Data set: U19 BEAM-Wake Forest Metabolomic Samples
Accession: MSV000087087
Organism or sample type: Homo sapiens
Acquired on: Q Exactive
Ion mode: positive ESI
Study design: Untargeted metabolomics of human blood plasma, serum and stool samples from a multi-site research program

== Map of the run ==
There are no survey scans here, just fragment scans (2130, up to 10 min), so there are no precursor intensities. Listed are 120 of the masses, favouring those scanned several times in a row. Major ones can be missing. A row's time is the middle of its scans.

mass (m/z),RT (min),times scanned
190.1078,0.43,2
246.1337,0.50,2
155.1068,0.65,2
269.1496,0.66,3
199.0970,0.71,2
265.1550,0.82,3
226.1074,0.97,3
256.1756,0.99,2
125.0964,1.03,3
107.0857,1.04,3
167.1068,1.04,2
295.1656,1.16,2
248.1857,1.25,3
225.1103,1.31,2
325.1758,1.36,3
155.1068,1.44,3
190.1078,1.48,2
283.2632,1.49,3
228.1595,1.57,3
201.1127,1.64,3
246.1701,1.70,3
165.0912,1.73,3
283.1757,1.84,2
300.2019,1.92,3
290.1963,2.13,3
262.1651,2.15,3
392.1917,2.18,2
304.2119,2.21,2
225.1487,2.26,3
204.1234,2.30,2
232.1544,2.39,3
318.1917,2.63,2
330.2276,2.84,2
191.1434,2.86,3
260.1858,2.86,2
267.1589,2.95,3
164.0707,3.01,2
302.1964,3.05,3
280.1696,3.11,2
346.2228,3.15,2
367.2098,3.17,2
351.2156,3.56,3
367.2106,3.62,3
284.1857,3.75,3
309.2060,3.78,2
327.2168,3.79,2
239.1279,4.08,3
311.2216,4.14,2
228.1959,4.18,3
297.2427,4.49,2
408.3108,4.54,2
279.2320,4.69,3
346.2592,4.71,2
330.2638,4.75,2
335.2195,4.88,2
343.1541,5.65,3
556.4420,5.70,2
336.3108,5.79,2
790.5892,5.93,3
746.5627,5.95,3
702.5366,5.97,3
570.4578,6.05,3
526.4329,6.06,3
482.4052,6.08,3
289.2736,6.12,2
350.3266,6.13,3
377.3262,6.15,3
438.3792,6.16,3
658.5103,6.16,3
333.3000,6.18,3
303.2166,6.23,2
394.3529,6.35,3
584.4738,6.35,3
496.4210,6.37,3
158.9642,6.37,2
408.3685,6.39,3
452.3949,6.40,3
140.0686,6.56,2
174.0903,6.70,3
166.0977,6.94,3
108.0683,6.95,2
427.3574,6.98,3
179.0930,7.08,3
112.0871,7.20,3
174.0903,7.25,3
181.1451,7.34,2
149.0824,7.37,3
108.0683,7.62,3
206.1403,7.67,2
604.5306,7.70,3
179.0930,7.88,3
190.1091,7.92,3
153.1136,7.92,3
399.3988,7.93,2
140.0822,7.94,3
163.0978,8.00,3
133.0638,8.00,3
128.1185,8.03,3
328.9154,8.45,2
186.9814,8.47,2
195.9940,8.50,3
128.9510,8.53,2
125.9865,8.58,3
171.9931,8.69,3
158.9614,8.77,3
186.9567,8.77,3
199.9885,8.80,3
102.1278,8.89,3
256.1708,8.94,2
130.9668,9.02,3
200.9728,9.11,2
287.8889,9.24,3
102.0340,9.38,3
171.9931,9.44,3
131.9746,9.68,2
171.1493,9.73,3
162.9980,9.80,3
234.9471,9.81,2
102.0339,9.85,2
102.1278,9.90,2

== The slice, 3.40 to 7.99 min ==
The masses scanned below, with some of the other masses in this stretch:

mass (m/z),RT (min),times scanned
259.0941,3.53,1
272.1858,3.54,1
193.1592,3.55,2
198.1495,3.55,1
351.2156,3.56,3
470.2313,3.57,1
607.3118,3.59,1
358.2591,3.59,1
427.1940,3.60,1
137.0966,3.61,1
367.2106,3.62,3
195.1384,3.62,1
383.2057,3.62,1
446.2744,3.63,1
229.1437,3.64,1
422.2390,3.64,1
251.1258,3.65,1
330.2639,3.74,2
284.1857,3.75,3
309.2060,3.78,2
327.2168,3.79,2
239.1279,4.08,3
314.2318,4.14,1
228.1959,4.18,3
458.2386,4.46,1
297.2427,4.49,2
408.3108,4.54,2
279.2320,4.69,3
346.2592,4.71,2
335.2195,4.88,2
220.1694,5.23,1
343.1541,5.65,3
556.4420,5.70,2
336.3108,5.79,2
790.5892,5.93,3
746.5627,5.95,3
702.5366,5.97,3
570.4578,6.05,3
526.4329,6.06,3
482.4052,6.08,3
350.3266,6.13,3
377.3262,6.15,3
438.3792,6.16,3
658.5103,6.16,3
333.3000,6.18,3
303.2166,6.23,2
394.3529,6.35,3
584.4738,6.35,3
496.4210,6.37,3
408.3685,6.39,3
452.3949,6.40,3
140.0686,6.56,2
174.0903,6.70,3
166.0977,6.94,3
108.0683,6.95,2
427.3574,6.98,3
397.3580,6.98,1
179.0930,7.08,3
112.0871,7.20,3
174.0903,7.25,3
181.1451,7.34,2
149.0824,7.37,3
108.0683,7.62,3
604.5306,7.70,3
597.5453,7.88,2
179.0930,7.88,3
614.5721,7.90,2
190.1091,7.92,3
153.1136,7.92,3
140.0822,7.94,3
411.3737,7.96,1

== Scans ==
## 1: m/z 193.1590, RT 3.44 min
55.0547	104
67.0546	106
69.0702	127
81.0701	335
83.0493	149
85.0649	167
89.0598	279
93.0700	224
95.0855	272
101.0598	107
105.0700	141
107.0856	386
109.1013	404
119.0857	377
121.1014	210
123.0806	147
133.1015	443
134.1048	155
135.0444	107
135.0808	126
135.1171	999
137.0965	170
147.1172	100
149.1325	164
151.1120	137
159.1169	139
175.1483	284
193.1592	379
Composition C13H21O+; not identified further.
Fragment ions: 193.1592 = precursor | 175.1483 = C13H19+ loss of H2O | 159.1169 = C12H15+ | 151.1120 = C10H15O+ loss of C3H6 | 149.1325 = C11H17+ loss of C2H4O | 147.1172 = C11H15+ loss of C2H6O | 137.0965 = C9H13O+ loss of C4H8 | 135.1171 = C10H15+ loss of C3H6O | 135.0808 = C9H11O+ loss of C4H10 | 133.1015 = C10H13+ loss of C3H8O | 123.0806 = C8H11O+ loss of C5H10 | 121.1014 = C9H13+ loss of C4H8O | 119.0857 = C9H11+ loss of C4H10O | 109.1013 = C8H13+ loss of C5H8O | 107.0856 = C8H11+ loss of C5H10O | 105.0700 = C8H9+ loss of C5H12O | 95.0855 = C7H11+ loss of C6H10O | 93.0700 = C7H9+ | 85.0649 = C5H9O+ | 83.0493 = C5H7O+ | 81.0701 = C6H9+ | 69.0702 = C5H9+ | 67.0546 = C5H7+ | 55.0547 = C4H7+

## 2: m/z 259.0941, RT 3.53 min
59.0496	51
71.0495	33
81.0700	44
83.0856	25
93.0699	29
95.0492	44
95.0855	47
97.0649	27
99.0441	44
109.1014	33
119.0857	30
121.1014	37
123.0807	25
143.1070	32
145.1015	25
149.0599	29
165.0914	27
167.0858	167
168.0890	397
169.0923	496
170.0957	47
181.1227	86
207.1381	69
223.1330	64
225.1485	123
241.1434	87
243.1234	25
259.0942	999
Tentative composition C13H16NaO4+.

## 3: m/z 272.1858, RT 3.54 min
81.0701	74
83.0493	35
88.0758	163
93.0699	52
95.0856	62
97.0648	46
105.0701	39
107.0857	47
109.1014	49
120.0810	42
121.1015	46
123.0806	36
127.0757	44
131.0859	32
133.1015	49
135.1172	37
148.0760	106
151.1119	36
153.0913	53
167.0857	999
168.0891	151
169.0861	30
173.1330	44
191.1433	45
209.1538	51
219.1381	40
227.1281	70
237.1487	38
Tentative composition C14H26NO4+. Much of the strong signal is not assigned to this ion.

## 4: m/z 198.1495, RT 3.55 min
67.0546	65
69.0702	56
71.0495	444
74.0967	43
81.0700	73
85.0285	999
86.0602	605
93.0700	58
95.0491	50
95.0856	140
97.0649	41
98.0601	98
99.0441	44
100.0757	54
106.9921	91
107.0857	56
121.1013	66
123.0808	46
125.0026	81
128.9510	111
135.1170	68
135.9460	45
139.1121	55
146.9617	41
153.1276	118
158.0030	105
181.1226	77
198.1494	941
Tentative composition C11H20NO2+.
Fragment ions: 198.1494 = precursor | 181.1226 = C11H17O2+ loss of NH3 | 153.1276 = C10H17O+ loss of CH3NO | 139.1121 = C9H15O+ loss of C2H5NO | 135.1170 = C10H15+ loss of CH5NO2 | 123.0808 = C8H11O+ loss of C3H9NO | 121.1013 = C9H13+ loss of C2H7NO2 | 107.0857 = C8H11+ loss of C3H9NO2 | 100.0757 = C5H10NO+ loss of C6H10O | 99.0441 = C5H7O2+ loss of C6H13N | 98.0601 = C5H8NO+ | 97.0649 = C6H9O+ | 95.0856 = C7H11+ | 95.0491 = C6H7O+ | 93.0700 = C7H9+ | 86.0602 = C4H8NO+ | 85.0285 = C4H5O2+ | 81.0700 = C6H9+ | 74.0967 = C4H12N+ | 71.0495 = C4H7O+ | 69.0702 = C5H9+ | 67.0546 = C5H7+

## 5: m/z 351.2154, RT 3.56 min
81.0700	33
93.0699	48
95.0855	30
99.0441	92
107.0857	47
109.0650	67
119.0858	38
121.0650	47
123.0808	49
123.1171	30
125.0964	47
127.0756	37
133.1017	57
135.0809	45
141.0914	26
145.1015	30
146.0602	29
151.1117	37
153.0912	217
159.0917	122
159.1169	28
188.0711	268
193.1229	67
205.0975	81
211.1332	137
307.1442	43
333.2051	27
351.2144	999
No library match. Candidate ion formulas, none certain: C16H27N6O3+, score 0.32. Losses from the precursor: H2O to 333.2051. By mass alone: 159.1169 C12H15+, 159.0917 C10H11N2+, 151.1117 C10H15O+, 145.1015 C11H13+, 141.0914 C8H13O2+, 135.0809 C9H11O+, 133.1017 C10H13+, 127.0756 C7H11O2+, 125.0964 C8H13O+, 123.1171 C9H15+, 123.0808 C8H11O+, 121.0650 C8H9O+, 119.0858 C9H11+, 109.0650 C7H9O+, 107.0857 C8H11+, 99.0441 C5H7O2+, 95.0855 C7H11+, 93.0699 C7H9+, 81.0700 C6H9+. Often a marker: 159.0917 (tryptophan immonium); isomers are possible.

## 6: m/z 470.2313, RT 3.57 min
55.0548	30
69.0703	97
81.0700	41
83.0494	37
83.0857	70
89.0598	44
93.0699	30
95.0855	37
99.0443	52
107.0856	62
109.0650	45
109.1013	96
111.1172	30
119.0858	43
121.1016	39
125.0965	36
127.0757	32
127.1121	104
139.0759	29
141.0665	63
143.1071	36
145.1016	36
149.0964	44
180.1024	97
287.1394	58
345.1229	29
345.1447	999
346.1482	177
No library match. No confident formula. By mass alone: 141.0665 C6H9N2O2+, 127.1121 C8H15O+, 109.1013 C8H13+, 107.0856 C8H11+, 99.0443 C5H7O2+, 83.0857 C6H11+, 69.0703 C5H9+.

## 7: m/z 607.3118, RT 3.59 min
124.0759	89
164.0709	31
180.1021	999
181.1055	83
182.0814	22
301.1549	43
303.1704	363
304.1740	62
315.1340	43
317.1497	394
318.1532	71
Tentative composition C33H43N4O7+. Class: Tetrapyrroles and derivatives.
Fragment ions: 317.1497 = C17H21N2O4+ | 315.1340 = C17H19N2O4+ | 303.1704 = C17H23N2O3+ | 301.1549 = C17H21N2O3+ | 180.1021 = C10H14NO2+ | 124.0759 = C7H10NO+

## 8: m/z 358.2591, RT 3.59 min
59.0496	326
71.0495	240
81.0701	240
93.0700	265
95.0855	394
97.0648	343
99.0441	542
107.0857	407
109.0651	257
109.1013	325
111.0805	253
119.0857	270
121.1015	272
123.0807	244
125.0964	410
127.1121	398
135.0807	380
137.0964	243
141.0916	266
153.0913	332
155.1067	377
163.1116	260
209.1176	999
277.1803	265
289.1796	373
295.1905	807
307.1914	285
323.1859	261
C19H36NO5+; most likely C19H32O5 as [M+NH4]+. No structure assigned.
Fragment ions: 295.1905 = C17H27O4+ | 277.1803 = C17H25O3+ | 163.1116 = C11H15O+ | 155.1067 = C9H15O2+ | 153.0913 = C9H13O2+ | 141.0916 = C8H13O2+ | 137.0964 = C9H13O+ | 135.0807 = C9H11O+ | 127.1121 = C8H15O+ | 125.0964 = C8H13O+ | 123.0807 = C8H11O+ | 121.1015 = C9H13+ | 119.0857 = C9H11+ | 111.0805 = C7H11O+ | 109.1013 = C8H13+ | 109.0651 = C7H9O+ | 107.0857 = C8H11+ | 99.0441 = C5H7O2+ | 97.0648 = C6H9O+ | 95.0855 = C7H11+ | 93.0700 = C7H9+ | 81.0701 = C6H9+ | 71.0495 = C4H7O+ | 59.0496 = C3H7O+

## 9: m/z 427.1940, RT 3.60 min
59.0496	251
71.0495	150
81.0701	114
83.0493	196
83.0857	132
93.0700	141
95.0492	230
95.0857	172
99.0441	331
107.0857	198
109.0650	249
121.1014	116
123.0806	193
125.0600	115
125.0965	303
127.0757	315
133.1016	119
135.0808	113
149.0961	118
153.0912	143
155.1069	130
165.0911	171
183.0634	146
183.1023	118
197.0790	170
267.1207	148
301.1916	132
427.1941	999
C19H32NaO9+; most likely C19H32O9 as [M+Na]+. No structure assigned. A better scan would help confirm this.
Fragment ions: 427.1941 = precursor | 267.1207 = C12H20NaO5+ | 197.0790 = C8H14NaO4+ | 183.1023 = C10H15O3+ | 183.0634 = C7H12NaO4+ | 165.0911 = C10H13O2+ | 155.1069 = C9H15O2+ | 153.0912 = C9H13O2+ | 149.0961 = C10H13O+ | 135.0808 = C9H11O+ | 133.1016 = C10H13+ | 127.0757 = C7H11O2+ | 125.0965 = C8H13O+ | 125.0600 = C7H9O2+ | 123.0806 = C8H11O+ | 121.1014 = C9H13+ | 109.0650 = C7H9O+ | 107.0857 = C8H11+ | 99.0441 = C5H7O2+ | 95.0857 = C7H11+ | 95.0492 = C6H7O+ | 93.0700 = C7H9+ | 83.0857 = C6H11+ | 83.0493 = C5H7O+ | 81.0701 = C6H9+ | 71.0495 = C4H7O+ | 59.0496 = C3H7O+

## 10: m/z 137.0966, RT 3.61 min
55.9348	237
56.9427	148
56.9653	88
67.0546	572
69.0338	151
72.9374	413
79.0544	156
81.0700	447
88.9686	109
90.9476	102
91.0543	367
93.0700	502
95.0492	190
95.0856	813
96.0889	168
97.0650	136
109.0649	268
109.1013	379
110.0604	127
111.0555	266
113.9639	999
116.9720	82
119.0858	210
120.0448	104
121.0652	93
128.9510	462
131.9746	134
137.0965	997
Composition C9H13O+; not identified further.
Fragment ions: 137.0965 = precursor | 121.0652 = C8H9O+ loss of CH4 | 119.0858 = C9H11+ loss of H2O | 109.1013 = C8H13+ loss of CO | 109.0649 = C7H9O+ loss of C2H4 | 97.0650 = C6H9O+ loss of C3H4 | 95.0856 = C7H11+ loss of C2H2O | 95.0492 = C6H7O+ loss of C3H6 | 93.0700 = C7H9+ loss of C2H4O | 91.0543 = C7H7+ loss of C2H6O | 81.0700 = C6H9+ loss of C3H4O | 79.0544 = C6H7+ loss of C3H6O | 69.0338 = C4H5O+ loss of C5H8 | 67.0546 = C5H7+ loss of C4H6O

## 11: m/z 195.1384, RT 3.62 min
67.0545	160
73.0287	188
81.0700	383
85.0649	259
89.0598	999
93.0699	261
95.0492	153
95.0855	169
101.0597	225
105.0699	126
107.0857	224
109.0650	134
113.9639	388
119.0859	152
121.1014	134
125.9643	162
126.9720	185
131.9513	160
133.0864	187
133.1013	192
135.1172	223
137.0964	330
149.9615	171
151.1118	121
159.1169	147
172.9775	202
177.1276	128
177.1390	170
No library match. No confident formula. Losses from the precursor: H2O to 177.1276, 2 H2O to 159.1169, C2H4O2 to 135.1172. By mass alone: 151.1118 C10H15O+, 137.0964 C9H13O+, 135.1172 C10H15+, 133.1013 C10H13+, 121.1014 C9H13+, 119.0859 C9H11+, 109.0650 C7H9O+, 107.0857 C8H11+, 105.0699 C8H9+, 101.0597 C5H9O2+, 95.0855 C7H11+, 95.0492 C6H7O+, 93.0699 C7H9+, 89.0598 C4H9O2+, 85.0649 C5H9O+, 81.0700 C6H9+, 73.0287 C3H5O2+, 67.0545 C5H7+. Often a marker: 89.0598 (polyethylene glycol unit); isomers are possible.

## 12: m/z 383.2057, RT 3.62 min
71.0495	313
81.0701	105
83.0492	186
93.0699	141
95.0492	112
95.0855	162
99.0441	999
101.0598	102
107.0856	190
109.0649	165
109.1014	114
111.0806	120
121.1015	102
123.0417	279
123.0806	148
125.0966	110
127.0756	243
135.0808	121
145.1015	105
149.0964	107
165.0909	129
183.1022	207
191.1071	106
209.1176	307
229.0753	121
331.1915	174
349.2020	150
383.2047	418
Tentative composition C18H32NaO7+. This ion alone may not settle the call.
Fragment ions: 383.2047 = precursor | 209.1176 = C12H17O3+ | 191.1071 = C12H15O2+ | 183.1022 = C10H15O3+ | 165.0909 = C10H13O2+ | 149.0964 = C10H13O+ | 145.1015 = C11H13+ | 135.0808 = C9H11O+ | 127.0756 = C7H11O2+ | 125.0966 = C8H13O+ | 123.0806 = C8H11O+ | 123.0417 = C5H8NaO2+ | 121.1015 = C9H13+ | 111.0806 = C7H11O+ | 109.1014 = C8H13+ | 109.0649 = C7H9O+ | 107.0856 = C8H11+ | 101.0598 = C5H9O2+ | 99.0441 = C5H7O2+ | 95.0855 = C7H11+ | 95.0492 = C6H7O+ | 93.0699 = C7H9+ | 83.0492 = C5H7O+ | 81.0701 = C6H9+ | 71.0495 = C4H7O+

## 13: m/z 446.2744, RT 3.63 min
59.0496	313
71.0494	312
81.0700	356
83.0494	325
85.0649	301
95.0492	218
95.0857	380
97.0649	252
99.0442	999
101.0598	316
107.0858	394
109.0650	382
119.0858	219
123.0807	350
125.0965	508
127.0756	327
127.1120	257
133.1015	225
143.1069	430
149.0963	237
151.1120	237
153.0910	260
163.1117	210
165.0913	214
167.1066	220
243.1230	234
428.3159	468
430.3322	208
C22H40NO8+; most likely C22H36O8 as [M+NH4]+. No structure assigned.
Candidates for C22H36O8 [M+NH4]+, with the chance of each: CC1(C)OCC(C2OC(C)(C)OC2C=CC2OC(C)(C)OC2C2COC(C)(C)O2)O1 (11%) | CCOC(=O)CC1OC2CC3OC4COC(C)(C)OC4CCC3OC2(C)CC1(C)O (3%) | something else (86%)
Fragment ions: 243.1230 = C12H19O5+ | 167.1066 = C10H15O2+ | 165.0913 = C10H13O2+ | 163.1117 = C11H15O+ | 153.0910 = C9H13O2+ | 151.1120 = C10H15O+ | 149.0963 = C10H13O+ | 143.1069 = C8H15O2+ | 133.1015 = C10H13+ | 127.1120 = C8H15O+ | 127.0756 = C7H11O2+ | 125.0965 = C8H13O+ | 123.0807 = C8H11O+ | 119.0858 = C9H11+ | 109.0650 = C7H9O+ | 107.0858 = C8H11+ | 101.0598 = C5H9O2+ | 99.0442 = C5H7O2+ | 97.0649 = C6H9O+ | 95.0857 = C7H11+ | 95.0492 = C6H7O+ | 85.0649 = C5H9O+ | 83.0494 = C5H7O+ | 81.0700 = C6H9+ | 71.0494 = C4H7O+ | 59.0496 = C3H7O+

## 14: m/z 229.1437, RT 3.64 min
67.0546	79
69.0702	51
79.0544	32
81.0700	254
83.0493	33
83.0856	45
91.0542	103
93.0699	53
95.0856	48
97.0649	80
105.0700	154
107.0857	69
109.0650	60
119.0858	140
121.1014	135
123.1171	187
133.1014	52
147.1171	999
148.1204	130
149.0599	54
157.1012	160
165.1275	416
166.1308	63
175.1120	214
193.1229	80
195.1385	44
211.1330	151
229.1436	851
Tentative: FA 12:2;O2 (C12H20O4, [M+H]+). Class: fatty acid.
Fragment ions: 229.1436 = precursor | 193.1229 = C12H17O2+ loss of 2 H2O | 175.1120 = C12H15O+ loss of 3 H2O | 165.1275 = C11H17O+ loss of CH2O2 + H2O | 157.1012 = C12H13+ | 147.1171 = C11H15+ | 133.1014 = C10H13+ | 123.1171 = C9H15+ | 121.1014 = C9H13+ | 119.0858 = C9H11+ | 109.0650 = C7H9O+ | 107.0857 = C8H11+ | 105.0700 = C8H9+ | 97.0649 = C6H9O+ | 95.0856 = C7H11+ | 93.0699 = C7H9+ | 91.0542 = C7H7+ | 83.0856 = C6H11+ | 83.0493 = C5H7O+ | 81.0700 = C6H9+ | 79.0544 = C6H7+ | 69.0702 = C5H9+ | 67.0546 = C5H7+

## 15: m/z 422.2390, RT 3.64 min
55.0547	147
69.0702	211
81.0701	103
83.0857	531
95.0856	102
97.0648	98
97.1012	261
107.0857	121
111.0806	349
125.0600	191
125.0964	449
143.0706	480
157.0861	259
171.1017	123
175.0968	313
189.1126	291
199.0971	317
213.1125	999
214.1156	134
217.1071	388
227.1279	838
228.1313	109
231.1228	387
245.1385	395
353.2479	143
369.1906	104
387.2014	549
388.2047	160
Comes out with scan 9, and together they fit one molecule, C19H32O9, as [M+Na]+ there and [M+NH4]+ here. So this ion is probably C19H36NO9+.
Fragment ions: 387.2014 = C19H31O8+ loss of H2O + NH3 | 369.1906 = C19H29O7+ loss of 2 H2O + NH3 | 245.1385 = C12H21O5+ | 231.1228 = C11H19O5+ | 227.1279 = C12H19O4+ | 217.1071 = C10H17O5+ | 213.1125 = C11H17O4+ | 199.0971 = C10H15O4+ | 189.1126 = C9H17O4+ | 175.0968 = C8H15O4+ | 171.1017 = C9H15O3+ | 157.0861 = C8H13O3+ | 143.0706 = C7H11O3+ | 125.0964 = C8H13O+ | 125.0600 = C7H9O2+ | 111.0806 = C7H11O+ | 107.0857 = C8H11+ | 97.1012 = C7H13+ | 97.0648 = C6H9O+ | 95.0856 = C7H11+ | 83.0857 = C6H11+ | 81.0701 = C6H9+ | 69.0702 = C5H9+ | 55.0547 = C4H7+

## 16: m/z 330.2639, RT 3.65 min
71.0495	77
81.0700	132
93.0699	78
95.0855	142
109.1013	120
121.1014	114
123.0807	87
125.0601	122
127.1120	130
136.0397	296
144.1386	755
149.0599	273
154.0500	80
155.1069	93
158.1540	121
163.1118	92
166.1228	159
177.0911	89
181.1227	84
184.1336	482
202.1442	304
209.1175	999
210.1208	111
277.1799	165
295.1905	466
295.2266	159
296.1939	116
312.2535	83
C18H36NO4+; most likely C18H35NO4 as [M+H]+. No structure assigned.
Fragment ions: 312.2535 = C18H34NO3+ loss of H2O | 295.2266 = C18H31O3+ loss of H2O + NH3 | 202.1442 = C10H20NO3+ | 184.1336 = C10H18NO2+ | 181.1227 = C11H17O2+ | 177.0911 = C11H13O2+ | 166.1228 = C10H16NO+ | 163.1118 = C11H15O+ | 158.1540 = C9H20NO+ | 155.1069 = C9H15O2+ | 149.0599 = C9H9O2+ | 144.1386 = C8H18NO+ | 127.1120 = C8H15O+ | 125.0601 = C7H9O2+ | 123.0807 = C8H11O+ | 121.1014 = C9H13+ | 109.1013 = C8H13+ | 95.0855 = C7H11+ | 93.0699 = C7H9+ | 81.0700 = C6H9+ | 71.0495 = C4H7O+

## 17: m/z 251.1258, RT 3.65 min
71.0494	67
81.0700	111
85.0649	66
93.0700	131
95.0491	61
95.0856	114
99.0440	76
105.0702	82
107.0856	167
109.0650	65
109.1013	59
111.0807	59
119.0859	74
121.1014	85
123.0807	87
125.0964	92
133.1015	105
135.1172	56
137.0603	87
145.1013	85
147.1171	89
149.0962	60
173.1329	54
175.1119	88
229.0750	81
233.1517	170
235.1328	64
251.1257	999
Comes out with scan 14, and together they fit one molecule, C12H20O4, as [M+H]+ there and [M+Na]+ here. That would make the ion C12H20NaO4+.
Fragment ions: 251.1257 = precursor | 175.1119 = C12H15O+ | 149.0962 = C10H13O+ | 147.1171 = C11H15+ | 145.1013 = C11H13+ | 137.0603 = C8H9O2+ | 135.1172 = C10H15+ | 133.1015 = C10H13+ | 125.0964 = C8H13O+ | 123.0807 = C8H11O+ | 121.1014 = C9H13+ | 119.0859 = C9H11+ | 111.0807 = C7H11O+ | 109.1013 = C8H13+ | 109.0650 = C7H9O+ | 107.0856 = C8H11+ | 105.0702 = C8H9+ | 99.0440 = C5H7O2+ | 95.0856 = C7H11+ | 95.0491 = C6H7O+ | 93.0700 = C7H9+ | 85.0649 = C5H9O+ | 81.0700 = C6H9+ | 71.0494 = C4H7O+

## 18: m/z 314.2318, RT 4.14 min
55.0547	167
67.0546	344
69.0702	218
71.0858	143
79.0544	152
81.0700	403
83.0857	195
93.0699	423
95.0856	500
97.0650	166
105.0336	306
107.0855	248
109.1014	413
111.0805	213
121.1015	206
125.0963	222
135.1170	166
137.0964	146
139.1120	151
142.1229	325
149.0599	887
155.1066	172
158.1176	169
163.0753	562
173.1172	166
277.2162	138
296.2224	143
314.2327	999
Tentative composition C17H32NO4+.
Fragment ions: 314.2327 = precursor | 296.2224 = C17H30NO3+ loss of H2O | 173.1172 = C9H17O3+ | 163.0753 = C10H11O2+ | 158.1176 = C8H16NO2+ | 155.1066 = C9H15O2+ | 149.0599 = C9H9O2+ | 142.1229 = C8H16NO+ | 139.1120 = C9H15O+ | 137.0964 = C9H13O+ | 135.1170 = C10H15+ | 125.0963 = C8H13O+ | 121.1015 = C9H13+ | 111.0805 = C7H11O+ | 109.1014 = C8H13+ | 107.0855 = C8H11+ | 105.0336 = C7H5O+ | 97.0650 = C6H9O+ | 95.0856 = C7H11+ | 93.0699 = C7H9+ | 83.0857 = C6H11+ | 81.0700 = C6H9+ | 79.0544 = C6H7+ | 71.0858 = C5H11+ | 69.0702 = C5H9+ | 67.0546 = C5H7+ | 55.0547 = C4H7+

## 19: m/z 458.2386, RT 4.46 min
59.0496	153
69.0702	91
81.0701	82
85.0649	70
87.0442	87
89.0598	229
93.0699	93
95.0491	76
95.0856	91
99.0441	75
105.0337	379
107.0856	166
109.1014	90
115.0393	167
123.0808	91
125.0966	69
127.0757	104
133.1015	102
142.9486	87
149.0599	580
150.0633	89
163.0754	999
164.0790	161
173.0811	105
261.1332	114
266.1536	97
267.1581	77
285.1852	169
C22H36NO9+; most likely C22H32O9 as [M+NH4]+. No structure assigned.
Fragment ions: 285.1852 = C19H25O2+ | 261.1332 = C12H21O6+ | 173.0811 = C8H13O4+ | 163.0754 = C10H11O2+ | 149.0599 = C9H9O2+ | 133.1015 = C10H13+ | 127.0757 = C7H11O2+ | 125.0966 = C8H13O+ | 123.0808 = C8H11O+ | 115.0393 = C5H7O3+ | 109.1014 = C8H13+ | 107.0856 = C8H11+ | 105.0337 = C7H5O+ | 99.0441 = C5H7O2+ | 95.0856 = C7H11+ | 95.0491 = C6H7O+ | 93.0699 = C7H9+ | 89.0598 = C4H9O2+ | 87.0442 = C4H7O2+ | 85.0649 = C5H9O+ | 81.0701 = C6H9+ | 69.0702 = C5H9+ | 59.0496 = C3H7O+

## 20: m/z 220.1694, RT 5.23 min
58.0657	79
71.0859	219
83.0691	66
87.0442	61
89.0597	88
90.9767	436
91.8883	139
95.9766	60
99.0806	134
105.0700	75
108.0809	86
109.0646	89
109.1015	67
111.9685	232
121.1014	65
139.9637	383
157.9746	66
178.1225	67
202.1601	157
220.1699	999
Composition C14H22NO+; not identified further. May be an in-source fragment.

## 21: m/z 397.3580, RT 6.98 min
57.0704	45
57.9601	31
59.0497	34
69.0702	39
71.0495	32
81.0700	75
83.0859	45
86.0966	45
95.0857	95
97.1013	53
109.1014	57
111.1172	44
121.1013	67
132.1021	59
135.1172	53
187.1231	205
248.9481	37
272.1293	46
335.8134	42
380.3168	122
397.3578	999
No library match. No confident formula. By mass alone: 135.1172 C10H15+, 132.1021 C6H14NO2+, 121.1013 C9H13+, 111.1172 C8H15+, 109.1014 C8H13+, 97.1013 C7H13+, 95.0857 C7H11+, 86.0966 C5H12N+, 83.0859 C6H11+, 81.0700 C6H9+, 71.0495 C4H7O+, 69.0702 C5H9+, 59.0497 C3H7O+, 57.0704 C4H9+. Often a marker: 86.0966 (leucine or isoleucine immonium); isomers are possible.

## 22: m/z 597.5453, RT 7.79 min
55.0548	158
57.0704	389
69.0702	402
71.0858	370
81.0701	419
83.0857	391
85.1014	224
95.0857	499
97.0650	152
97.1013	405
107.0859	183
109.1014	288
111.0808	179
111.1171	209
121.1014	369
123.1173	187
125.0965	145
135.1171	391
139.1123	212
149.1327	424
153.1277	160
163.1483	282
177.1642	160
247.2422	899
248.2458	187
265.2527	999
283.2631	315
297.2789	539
C37H73O5+; most likely C37H72O5 as [M+H]+. No structure assigned. Class: Fatty Acyls.
Candidates for C37H72O5 [M+H]+, with the chance of each: (18-methoxy-18-oxooctadecan-7-yl) 12-hydroxyoctadecanoate, CCCCCCC(O)CCCCCCCCCCC(=O)OC(CCCCCC)CCCCCCCCCCC(=O)OC (26%) | something else (74%)
Fragment ions: 297.2789 = C19H37O2+ | 283.2631 = C18H35O2+ | 265.2527 = C18H33O+ | 247.2422 = C18H31+ | 177.1642 = C13H21+ | 163.1483 = C12H19+ | 153.1277 = C10H17O+ | 149.1327 = C11H17+ | 139.1123 = C9H15O+ | 135.1171 = C10H15+ | 125.0965 = C8H13O+ | 123.1173 = C9H15+ | 121.1014 = C9H13+ | 111.1171 = C8H15+ | 111.0808 = C7H11O+ | 109.1014 = C8H13+ | 107.0859 = C8H11+ | 97.1013 = C7H13+ | 97.0650 = C6H9O+ | 95.0857 = C7H11+ | 85.1014 = C6H13+ | 83.0857 = C6H11+ | 81.0701 = C6H9+ | 71.0858 = C5H11+ | 69.0702 = C5H9+ | 57.0704 = C4H9+ | 55.0548 = C4H7+

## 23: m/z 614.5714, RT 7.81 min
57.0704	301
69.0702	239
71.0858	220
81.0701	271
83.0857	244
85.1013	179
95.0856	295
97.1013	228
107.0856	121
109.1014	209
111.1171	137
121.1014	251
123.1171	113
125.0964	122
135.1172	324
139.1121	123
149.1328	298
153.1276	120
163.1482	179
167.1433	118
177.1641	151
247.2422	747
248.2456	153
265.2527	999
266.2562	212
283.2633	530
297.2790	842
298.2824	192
Comes out with scan 22, and together they fit one molecule, C37H72O5, as [M+H]+ there and [M+NH4]+ here. [M+NH4]+ of C37H72O5; a weak lead is (18-methoxy-18-oxooctadecan-7-yl) 12-hydroxyoctadecanoate, CCCCCCC(O)CCCCCCCCCCC(=O)OC(CCCCCC)CCCCCCCCCCC(=O)OC or something close to it. Class: Fatty Acyls.
Candidates for C37H72O5 [M+NH4]+, with the chance of each: (18-methoxy-18-oxooctadecan-7-yl) 12-hydroxyoctadecanoate, CCCCCCC(O)CCCCCCCCCCC(=O)OC(CCCCCC)CCCCCCCCCCC(=O)OC (20%) | something else (80%)
Fragment ions: 297.2790 = C19H37O2+ | 283.2633 = C18H35O2+ | 265.2527 = C18H33O+ | 247.2422 = C18H31+ | 177.1641 = C13H21+ | 167.1433 = C11H19O+ | 163.1482 = C12H19+ | 153.1276 = C10H17O+ | 149.1328 = C11H17+ | 139.1121 = C9H15O+ | 135.1172 = C10H15+ | 125.0964 = C8H13O+ | 123.1171 = C9H15+ | 121.1014 = C9H13+ | 111.1171 = C8H15+ | 109.1014 = C8H13+ | 107.0856 = C8H11+ | 97.1013 = C7H13+ | 95.0856 = C7H11+ | 85.1013 = C6H13+ | 83.0857 = C6H11+ | 81.0701 = C6H9+ | 71.0858 = C5H11+ | 69.0702 = C5H9+ | 57.0704 = C4H9+

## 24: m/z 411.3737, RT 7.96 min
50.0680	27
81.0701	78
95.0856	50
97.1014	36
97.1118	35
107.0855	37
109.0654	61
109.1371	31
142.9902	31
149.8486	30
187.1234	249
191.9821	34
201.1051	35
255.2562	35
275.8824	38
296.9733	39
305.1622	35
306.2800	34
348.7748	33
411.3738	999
Tentative composition C28H47N2+.

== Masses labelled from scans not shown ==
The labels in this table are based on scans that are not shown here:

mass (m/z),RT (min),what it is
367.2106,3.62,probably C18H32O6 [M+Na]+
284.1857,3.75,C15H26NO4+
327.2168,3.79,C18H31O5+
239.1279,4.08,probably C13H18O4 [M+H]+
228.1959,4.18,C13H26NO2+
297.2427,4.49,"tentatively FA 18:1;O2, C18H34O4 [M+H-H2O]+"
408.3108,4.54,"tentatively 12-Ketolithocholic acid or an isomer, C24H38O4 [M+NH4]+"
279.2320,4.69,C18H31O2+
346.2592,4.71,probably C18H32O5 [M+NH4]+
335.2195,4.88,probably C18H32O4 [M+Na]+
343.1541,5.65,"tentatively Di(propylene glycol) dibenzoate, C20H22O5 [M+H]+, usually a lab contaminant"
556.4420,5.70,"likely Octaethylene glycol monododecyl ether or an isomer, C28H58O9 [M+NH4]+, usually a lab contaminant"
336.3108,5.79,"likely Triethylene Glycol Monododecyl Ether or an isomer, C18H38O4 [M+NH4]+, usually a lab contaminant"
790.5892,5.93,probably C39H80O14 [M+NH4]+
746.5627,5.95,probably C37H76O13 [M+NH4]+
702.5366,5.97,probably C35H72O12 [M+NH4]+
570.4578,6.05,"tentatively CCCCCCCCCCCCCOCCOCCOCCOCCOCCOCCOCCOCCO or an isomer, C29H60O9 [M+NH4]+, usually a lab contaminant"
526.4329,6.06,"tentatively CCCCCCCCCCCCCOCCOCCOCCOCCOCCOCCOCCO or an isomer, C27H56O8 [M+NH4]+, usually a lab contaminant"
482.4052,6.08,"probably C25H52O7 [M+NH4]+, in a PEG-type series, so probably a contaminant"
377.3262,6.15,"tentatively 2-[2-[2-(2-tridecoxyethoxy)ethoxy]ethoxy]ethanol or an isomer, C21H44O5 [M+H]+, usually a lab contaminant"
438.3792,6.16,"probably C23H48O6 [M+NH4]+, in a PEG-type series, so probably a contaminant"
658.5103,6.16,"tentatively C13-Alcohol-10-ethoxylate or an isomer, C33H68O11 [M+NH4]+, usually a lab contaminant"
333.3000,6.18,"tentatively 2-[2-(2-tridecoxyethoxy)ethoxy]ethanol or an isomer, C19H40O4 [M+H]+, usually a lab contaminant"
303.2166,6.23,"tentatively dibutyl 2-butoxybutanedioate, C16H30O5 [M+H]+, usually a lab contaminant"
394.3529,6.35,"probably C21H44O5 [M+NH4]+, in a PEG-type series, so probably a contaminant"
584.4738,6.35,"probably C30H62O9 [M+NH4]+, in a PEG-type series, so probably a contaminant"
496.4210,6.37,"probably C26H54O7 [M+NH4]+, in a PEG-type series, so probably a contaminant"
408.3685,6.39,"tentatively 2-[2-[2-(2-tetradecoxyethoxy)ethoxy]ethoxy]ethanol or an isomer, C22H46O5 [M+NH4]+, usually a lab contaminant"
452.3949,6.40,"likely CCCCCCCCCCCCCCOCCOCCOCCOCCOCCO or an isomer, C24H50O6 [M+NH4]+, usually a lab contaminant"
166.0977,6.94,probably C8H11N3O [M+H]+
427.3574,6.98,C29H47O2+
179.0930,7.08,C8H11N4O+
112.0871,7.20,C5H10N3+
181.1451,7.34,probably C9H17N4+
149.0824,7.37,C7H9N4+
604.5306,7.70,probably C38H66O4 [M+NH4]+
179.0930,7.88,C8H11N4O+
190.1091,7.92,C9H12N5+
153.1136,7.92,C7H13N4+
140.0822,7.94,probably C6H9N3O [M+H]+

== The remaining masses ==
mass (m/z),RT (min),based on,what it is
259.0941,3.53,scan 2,tentatively C13H16NaO4+
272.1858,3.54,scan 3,tentatively C14H26NO4+ (the spectrum may be mixed)
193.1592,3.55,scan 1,C13H21O+
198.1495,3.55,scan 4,tentatively C11H20NO2+
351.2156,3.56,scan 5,not assigned
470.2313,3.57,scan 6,not assigned
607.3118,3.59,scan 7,tentatively C33H43N4O7+
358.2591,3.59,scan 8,probably C19H32O5 [M+NH4]+
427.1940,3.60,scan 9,probably C19H32O9 [M+Na]+
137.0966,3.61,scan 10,C9H13O+
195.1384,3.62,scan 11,not assigned
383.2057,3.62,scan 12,tentatively C18H32NaO7+
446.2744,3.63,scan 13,probably C22H36O8 [M+NH4]+
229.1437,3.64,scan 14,"tentatively FA 12:2;O2 or an isomer, C12H20O4 [M+H]+"
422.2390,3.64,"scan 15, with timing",probably [M+NH4]+ of the molecule that gives 427.1940 (C19H32O9)
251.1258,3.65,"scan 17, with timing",probably [M+Na]+ of the molecule that gives 229.1437 (tentatively FA 12:2;O2 or an isomer)
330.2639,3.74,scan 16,probably C18H35NO4 [M+H]+
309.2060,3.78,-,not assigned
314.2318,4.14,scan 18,tentatively C17H32NO4+
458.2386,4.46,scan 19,probably C22H32O9 [M+NH4]+
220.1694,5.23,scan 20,probably C14H22NO+
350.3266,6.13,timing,"probably [M+NH4]+ of the molecule that gives 333.3000 (tentatively 2-[2-(2-tridecoxyethoxy)ethoxy]ethanol or an isomer), usually a lab contaminant"
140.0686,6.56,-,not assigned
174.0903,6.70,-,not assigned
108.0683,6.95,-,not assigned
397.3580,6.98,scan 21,not assigned
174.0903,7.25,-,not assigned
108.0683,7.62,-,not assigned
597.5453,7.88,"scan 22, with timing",probably [M+H]+ of the molecule that gives 614.5721 (C37H72O5)
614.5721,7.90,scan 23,"tentatively (18-methoxy-18-oxooctadecan-7-yl) 12-hydroxyoctadecanoate or an isomer, C37H72O5 [M+NH4]+"
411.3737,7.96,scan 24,tentatively C28H47N2+

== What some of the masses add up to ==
- At 3.60 min, 2 masses probably come from one molecule, C19H32O9: 427.1940 [M+Na]+ and 422.2390 [M+NH4]+.
- At 3.64 min, 2 masses probably come from one molecule, tentatively FA 12:2;O2 or an isomer (C12H20O4): 229.1437 [M+H]+ and 251.1258 [M+Na]+.
- At 6.18 min, 2 masses probably come from one molecule, tentatively 2-[2-(2-tridecoxyethoxy)ethoxy]ethanol or an isomer (C19H40O4), usually a lab contaminant: 333.3000 [M+H]+ and 350.3266 [M+NH4]+.
- At 7.90 min, 2 masses probably come from one molecule, tentatively (18-methoxy-18-oxooctadecan-7-yl) 12-hydroxyoctadecanoate or an isomer (C37H72O5): 614.5721 [M+NH4]+ and 597.5453 [M+H]+.